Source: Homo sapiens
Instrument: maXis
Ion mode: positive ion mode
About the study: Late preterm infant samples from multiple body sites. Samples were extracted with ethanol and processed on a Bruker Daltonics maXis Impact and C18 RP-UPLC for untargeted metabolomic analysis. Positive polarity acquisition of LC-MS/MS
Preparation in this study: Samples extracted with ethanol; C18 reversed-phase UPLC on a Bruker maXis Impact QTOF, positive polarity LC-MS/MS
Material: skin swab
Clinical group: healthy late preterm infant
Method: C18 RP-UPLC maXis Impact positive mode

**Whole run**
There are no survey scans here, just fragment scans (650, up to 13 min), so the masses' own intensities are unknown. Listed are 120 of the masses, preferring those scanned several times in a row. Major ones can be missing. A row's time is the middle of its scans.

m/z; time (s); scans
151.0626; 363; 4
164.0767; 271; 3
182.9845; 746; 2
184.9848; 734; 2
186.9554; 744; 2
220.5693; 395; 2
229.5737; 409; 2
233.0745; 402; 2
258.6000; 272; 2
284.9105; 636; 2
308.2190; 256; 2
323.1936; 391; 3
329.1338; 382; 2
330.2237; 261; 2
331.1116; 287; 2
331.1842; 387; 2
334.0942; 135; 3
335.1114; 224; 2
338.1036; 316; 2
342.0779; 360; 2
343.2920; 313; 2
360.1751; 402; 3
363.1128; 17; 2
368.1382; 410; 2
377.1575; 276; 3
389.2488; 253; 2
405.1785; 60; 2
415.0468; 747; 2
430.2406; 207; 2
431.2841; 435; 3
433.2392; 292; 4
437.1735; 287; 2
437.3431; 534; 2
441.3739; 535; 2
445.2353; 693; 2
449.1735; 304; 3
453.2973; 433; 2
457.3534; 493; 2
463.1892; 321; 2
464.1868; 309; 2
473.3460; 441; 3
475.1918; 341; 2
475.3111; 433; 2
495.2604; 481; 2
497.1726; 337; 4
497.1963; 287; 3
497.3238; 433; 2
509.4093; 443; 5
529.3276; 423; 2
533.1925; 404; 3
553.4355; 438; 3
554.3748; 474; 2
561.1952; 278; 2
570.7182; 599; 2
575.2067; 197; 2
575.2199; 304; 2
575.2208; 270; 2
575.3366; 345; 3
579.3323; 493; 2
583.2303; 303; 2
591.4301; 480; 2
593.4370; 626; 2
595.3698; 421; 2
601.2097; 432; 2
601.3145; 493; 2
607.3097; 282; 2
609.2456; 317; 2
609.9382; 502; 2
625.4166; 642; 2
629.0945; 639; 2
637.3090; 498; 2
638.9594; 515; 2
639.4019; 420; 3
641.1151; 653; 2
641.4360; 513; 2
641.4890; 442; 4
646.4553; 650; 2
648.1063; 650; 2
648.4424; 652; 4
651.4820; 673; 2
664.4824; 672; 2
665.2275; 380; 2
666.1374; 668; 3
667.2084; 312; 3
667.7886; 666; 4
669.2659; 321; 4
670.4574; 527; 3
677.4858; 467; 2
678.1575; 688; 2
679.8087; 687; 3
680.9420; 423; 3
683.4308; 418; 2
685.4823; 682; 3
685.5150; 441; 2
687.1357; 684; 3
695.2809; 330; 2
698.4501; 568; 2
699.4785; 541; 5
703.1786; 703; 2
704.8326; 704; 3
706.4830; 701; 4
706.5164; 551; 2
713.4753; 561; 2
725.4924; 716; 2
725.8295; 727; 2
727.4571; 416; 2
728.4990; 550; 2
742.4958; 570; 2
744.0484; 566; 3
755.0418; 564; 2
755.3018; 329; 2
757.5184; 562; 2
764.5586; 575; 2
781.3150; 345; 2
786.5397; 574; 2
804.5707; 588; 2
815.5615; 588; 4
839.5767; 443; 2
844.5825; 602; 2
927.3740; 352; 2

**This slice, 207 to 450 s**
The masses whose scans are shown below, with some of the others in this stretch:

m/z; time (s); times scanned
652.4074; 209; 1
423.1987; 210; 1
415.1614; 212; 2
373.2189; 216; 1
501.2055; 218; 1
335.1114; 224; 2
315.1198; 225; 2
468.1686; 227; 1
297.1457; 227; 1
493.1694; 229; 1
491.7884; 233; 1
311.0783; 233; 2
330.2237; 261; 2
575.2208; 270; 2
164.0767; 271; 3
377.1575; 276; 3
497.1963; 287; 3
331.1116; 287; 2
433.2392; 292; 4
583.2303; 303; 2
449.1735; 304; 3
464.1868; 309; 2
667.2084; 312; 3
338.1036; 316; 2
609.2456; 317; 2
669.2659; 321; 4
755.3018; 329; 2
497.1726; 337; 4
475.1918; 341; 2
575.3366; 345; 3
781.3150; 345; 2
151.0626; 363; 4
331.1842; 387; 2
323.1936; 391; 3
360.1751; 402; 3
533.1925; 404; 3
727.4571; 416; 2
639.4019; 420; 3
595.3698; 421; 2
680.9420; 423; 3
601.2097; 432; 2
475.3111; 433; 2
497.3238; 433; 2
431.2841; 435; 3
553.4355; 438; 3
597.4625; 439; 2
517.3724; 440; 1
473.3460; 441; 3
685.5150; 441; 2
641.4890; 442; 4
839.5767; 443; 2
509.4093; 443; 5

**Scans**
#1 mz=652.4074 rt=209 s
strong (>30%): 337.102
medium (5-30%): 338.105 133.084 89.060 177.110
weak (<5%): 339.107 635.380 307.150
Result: Tentative composition C28H62NO15+.

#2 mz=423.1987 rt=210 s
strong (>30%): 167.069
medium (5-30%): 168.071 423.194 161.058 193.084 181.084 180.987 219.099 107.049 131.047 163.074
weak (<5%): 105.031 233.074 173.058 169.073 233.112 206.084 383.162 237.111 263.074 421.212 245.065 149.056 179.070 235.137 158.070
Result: Tentatively 5,5'-Dimethoxysecoisolariciresinol, COc1cc(CC(CO)C(CO)Cc2cc(OC)c(O)c(OC)c2)cc(OC)c1O (C22H30O8, [M+H]+). (p = 0.52).
Peak formulas, by exact mass: 107.049: C7H7O+; 161.058: C10H9O2+; 167.069: C9H11O3+; 193.084: C11H13O3+; 219.099: C13H15O3+
Candidates for C22H30O8 [M+H]+, with the chance of each: 5,5'-Dimethoxysecoisolariciresinol, COc1cc(CC(CO)C(CO)Cc2cc(OC)c(O)c(OC)c2)cc(OC)c1O: 52%; COc1cc(CC(O)C(O)CC(O)CCc2cc(OC)c(O)c(OC)c2)ccc1O: 3%; something else: 45%

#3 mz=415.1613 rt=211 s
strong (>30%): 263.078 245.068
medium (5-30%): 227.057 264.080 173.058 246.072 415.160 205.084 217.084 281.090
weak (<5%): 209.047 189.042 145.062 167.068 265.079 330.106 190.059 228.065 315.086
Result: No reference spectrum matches. Ranked ion formulas (unconfirmed): C20H23N4O6+ 0.18.

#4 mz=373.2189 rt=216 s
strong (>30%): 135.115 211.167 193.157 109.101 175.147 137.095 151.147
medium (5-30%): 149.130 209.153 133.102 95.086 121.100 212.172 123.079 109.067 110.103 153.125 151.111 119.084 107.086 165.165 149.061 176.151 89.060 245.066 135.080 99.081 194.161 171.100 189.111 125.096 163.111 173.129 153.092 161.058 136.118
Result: Composition C19H33O7+; not identified further. (p = 1.00). Likely class: Fatty Acyls.
Peak formulas, by exact mass: 89.060: C4H9O2+; 95.086: C7H11+; 99.081: C6H11O+; 107.086: C8H11+; 109.067: C7H9O+; 109.101: C8H13+; 119.084: C9H11+; 121.100: C9H13+; 123.079: C8H11O+; 125.096: C8H13O+; 133.102: C10H13+; 135.080: C9H11O+; 137.095: C9H13O+; 149.061: C9H9O2+; 151.111: C10H15O+; 151.147: C11H19+; 153.092: C9H13O2+; 163.111: C11H15O+; 165.165: C12H21+; 175.147: C13H19+; 189.111: C9H17O4+; 193.157: C13H21O+; 209.153: C13H21O2+; 211.167: C13H23O2+; 245.066: C10H13O7+

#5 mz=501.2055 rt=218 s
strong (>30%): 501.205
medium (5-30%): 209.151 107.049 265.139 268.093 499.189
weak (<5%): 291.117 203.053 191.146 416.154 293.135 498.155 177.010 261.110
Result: Ion C25H34NaO9+, likely [M+Na]+ of C25H34O9; structure open. This scan alone may not settle the call. (p = 0.80).
Peak formulas, by exact mass: 191.146: C13H19O+; 203.053: C6H12NaO6+; 209.151: C11H22NaO2+; 265.139: C13H22NaO4+; 293.135: C14H22NaO5+; 501.205: C25H34NaO9+ precursor
Candidates for C25H34O9 [M+Na]+, with the chance of each: OCC1OC(OC(CCc2ccc(O)cc2)CC(O)CCc2ccc(O)cc2)C(O)C(O)C1O: 37%; something else: 63%

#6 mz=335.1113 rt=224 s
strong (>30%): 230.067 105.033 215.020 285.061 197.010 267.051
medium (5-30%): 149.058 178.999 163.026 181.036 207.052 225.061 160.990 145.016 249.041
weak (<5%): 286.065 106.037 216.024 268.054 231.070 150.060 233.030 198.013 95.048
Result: Reads as metal adduct ion. (p = 0.52)

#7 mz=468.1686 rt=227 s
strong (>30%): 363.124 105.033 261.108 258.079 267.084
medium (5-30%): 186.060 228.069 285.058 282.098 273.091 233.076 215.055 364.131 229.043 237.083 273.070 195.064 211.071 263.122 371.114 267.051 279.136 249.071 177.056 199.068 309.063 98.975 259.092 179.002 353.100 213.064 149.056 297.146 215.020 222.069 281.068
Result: Likely calcium adduct ion: CaC18H36O9S+. (p = 0.56)

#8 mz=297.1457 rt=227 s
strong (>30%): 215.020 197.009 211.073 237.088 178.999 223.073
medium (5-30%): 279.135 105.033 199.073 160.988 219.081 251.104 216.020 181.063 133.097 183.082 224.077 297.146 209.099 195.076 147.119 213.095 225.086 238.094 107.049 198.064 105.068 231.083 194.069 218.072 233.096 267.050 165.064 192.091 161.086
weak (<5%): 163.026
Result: Tentative composition C19H21O3+. This scan alone may not settle the call. Some main peaks are unassigned, so the spectrum may be mixed.

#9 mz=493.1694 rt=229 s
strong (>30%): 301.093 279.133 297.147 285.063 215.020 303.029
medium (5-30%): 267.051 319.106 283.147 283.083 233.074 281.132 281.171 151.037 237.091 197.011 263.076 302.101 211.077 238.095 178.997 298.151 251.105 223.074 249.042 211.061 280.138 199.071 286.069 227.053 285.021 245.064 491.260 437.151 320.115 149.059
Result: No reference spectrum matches. Ranked ion formulas (unconfirmed): C19H29N2O13+ 0.08.

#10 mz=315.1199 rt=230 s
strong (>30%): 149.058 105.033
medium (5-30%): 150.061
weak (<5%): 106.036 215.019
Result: Tentative composition C18H19O5+. This scan alone may not settle the call. Some main peaks are unassigned, so the spectrum may be mixed.

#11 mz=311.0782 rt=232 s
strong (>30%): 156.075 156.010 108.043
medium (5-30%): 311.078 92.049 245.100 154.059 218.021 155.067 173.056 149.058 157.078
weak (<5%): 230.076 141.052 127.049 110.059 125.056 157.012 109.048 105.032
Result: Composition C12H15N4O4S+; not identified further. This scan alone may not settle the call. Some main peaks are unassigned, so the spectrum may be mixed.

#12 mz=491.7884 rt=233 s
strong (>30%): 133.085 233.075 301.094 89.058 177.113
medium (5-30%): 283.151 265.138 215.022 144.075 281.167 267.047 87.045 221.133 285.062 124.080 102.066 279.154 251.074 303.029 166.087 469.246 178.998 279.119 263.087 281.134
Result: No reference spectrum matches. Formula: undetermined. Low-mass fragments fit 89.058 C4H9O2+, 87.045 C4H7O2+.

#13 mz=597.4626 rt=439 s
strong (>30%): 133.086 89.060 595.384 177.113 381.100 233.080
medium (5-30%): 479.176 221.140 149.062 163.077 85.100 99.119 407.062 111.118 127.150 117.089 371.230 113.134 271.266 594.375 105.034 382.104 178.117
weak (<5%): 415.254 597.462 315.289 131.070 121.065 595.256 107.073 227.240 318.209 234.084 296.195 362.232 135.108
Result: Ion C31H65O10+, likely [M+H]+ of C31H64O10; structure open. (p = 0.88). Likely class: Organooxygen compounds. This scan alone may not settle the call.
Peak formulas, by exact mass: 85.100: C6H13+; 89.060: C4H9O2+; 99.119: C7H15+; 105.034: C7H5O+; 111.118: C8H15+; 113.134: C8H17+; 121.065: C8H9O+; 127.150: C9H19+; 131.070: C6H11O3+; 133.086: C6H13O3+; 163.077: C10H11O2+; 177.113: C8H17O4+; 221.140: C10H21O5+; 227.240: C15H31O+; 271.266: C17H35O2+; 315.289: C19H39O3+; 371.230: C16H35O9+; 415.254: C18H39O10+; 597.462: C31H65O10+ precursor
Candidates for C31H64O10 [M+H]+, with the chance of each: CCCCCCCCCCCCCOCCOCCOCCOCCOCCOCCOCCOCCOCCO: 21%; CC(C)CCCCCCCCCCOCCOCCOCCOCCOCCOCCOCCOCCOCCO: 3%; CCCCCCCCCCC(C)COCCOCCOCCOCCOCCOCCOCCOCCOCCO: 3%; something else: 73%

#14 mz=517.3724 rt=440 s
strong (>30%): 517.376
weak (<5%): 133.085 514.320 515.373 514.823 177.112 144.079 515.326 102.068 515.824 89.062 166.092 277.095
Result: Tentative composition C26H54NaO8+. This scan alone may not settle the call.

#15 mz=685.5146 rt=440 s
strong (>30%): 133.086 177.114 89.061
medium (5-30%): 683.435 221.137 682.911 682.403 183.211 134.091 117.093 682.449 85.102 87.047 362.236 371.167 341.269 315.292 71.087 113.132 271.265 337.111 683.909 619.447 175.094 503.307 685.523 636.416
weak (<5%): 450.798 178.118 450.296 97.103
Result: Ion C35H73O12+, likely [M+H]+ of C35H72O12; structure open. (p = 0.87). Likely class: Organooxygen compounds.
Peak formulas, by exact mass: 71.087: C5H11+; 85.102: C6H13+; 89.061: C4H9O2+; 113.132: C8H17+; 117.093: C6H13O2+; 133.086: C6H13O3+; 177.114: C8H17O4+; 183.211: C13H27+; 221.137: C10H21O5+; 271.265: C17H35O2+; 315.292: C19H39O3+; 341.269: C20H37O4+; 503.307: C22H47O12+; 619.447: C33H63O10+
Candidates for C35H72O12 [M+H]+, with the chance of each: CCCCCCCCCCCCCOCCOCCOCCOCCOCCOCCOCCOCCOCCOCCOCCO: 42%; CC(C)CCCCCCCCCCOCCOCCOCCOCCOCCOCCOCCOCCOCCOCCOCCO: 5%; something else: 53%

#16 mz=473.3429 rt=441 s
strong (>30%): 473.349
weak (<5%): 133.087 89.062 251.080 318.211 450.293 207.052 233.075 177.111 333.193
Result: Tentative composition C24H50NaO7+. This scan alone may not settle the call.

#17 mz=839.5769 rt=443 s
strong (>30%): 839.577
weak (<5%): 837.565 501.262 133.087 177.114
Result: Tentative composition C41H84NaO15+. This scan alone may not settle the call.

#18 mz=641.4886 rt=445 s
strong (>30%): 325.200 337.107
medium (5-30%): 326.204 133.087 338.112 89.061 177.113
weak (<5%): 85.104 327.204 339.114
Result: Composition C33H69O11+; not identified further. (p = 0.91). Likely class: Organooxygen compounds. This scan alone may not settle the call.
Peak formulas, by exact mass: 89.061: C4H9O2+; 133.087: C6H13O3+; 177.113: C8H17O4+; 325.200: C18H29O5+

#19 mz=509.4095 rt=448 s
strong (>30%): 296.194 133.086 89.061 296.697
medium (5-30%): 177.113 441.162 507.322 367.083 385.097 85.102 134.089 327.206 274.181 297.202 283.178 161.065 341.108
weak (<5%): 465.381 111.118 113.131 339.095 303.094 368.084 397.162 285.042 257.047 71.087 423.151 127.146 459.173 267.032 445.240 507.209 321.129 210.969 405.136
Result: Tentative composition C27H57O8+. This scan alone may not settle the call. Some main peaks are unassigned, so the spectrum may be mixed.

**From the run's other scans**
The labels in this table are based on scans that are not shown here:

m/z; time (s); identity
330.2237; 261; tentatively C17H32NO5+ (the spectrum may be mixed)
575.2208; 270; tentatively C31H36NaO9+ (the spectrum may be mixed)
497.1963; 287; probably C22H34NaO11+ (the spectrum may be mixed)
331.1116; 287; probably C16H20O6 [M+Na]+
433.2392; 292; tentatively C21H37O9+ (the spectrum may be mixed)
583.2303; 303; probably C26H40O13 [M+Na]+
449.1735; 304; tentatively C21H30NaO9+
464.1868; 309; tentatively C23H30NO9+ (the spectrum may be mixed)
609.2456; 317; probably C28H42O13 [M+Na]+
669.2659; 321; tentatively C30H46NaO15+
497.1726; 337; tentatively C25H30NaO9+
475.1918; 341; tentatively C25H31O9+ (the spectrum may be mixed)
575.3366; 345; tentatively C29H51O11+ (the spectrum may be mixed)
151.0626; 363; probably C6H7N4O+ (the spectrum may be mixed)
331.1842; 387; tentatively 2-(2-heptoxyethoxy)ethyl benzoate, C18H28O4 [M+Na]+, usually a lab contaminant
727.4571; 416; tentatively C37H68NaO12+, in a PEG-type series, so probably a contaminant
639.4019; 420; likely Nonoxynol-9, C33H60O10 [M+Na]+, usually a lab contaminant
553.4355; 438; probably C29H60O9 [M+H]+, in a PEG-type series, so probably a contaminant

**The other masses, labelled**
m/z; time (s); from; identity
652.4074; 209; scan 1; tentatively C28H62NO15+
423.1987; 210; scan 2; tentatively 5,5'-Dimethoxysecoisolariciresinol, C22H30O8 [M+H]+
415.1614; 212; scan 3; not assigned
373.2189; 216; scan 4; C19H33O7+
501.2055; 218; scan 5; probably C25H34O9 [M+Na]+
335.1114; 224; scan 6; probably a metal adduct ion
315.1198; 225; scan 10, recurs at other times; tentatively C18H19O5+ (the spectrum may be mixed) (perhaps background, or a peak's tail)
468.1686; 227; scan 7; probably a calcium adduct ion
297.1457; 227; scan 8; tentatively C19H21O3+ (the spectrum may be mixed)
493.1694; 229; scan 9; not assigned
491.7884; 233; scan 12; not assigned
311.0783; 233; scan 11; probably C12H15N4O4S+ (the spectrum may be mixed)
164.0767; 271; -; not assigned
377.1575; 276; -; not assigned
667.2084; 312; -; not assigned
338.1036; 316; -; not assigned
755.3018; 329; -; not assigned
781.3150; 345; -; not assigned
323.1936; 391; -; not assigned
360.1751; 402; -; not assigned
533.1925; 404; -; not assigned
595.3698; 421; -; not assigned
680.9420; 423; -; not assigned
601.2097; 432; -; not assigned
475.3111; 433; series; likely an ethoxylated polymer, in a series with steps of C2H4O
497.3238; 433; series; likely an ethoxylated polymer, in a series with steps of C2H4O
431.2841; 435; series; likely an ethoxylated polymer, in a series with steps of C2H4O
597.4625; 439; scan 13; probably C31H64O10 [M+H]+, in a PEG-type series, so probably a contaminant
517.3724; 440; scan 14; tentatively C26H54NaO8+
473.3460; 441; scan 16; tentatively C24H50NaO7+
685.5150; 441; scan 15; probably C35H72O12 [M+H]+, in a PEG-type series, so probably a contaminant
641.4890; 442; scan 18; probably C33H69O11+, in a PEG-type series, so probably a contaminant
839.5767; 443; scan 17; tentatively C41H84NaO15+
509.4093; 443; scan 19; tentatively C27H57O8+ (the spectrum may be mixed), in a PEG-type series, so probably a contaminant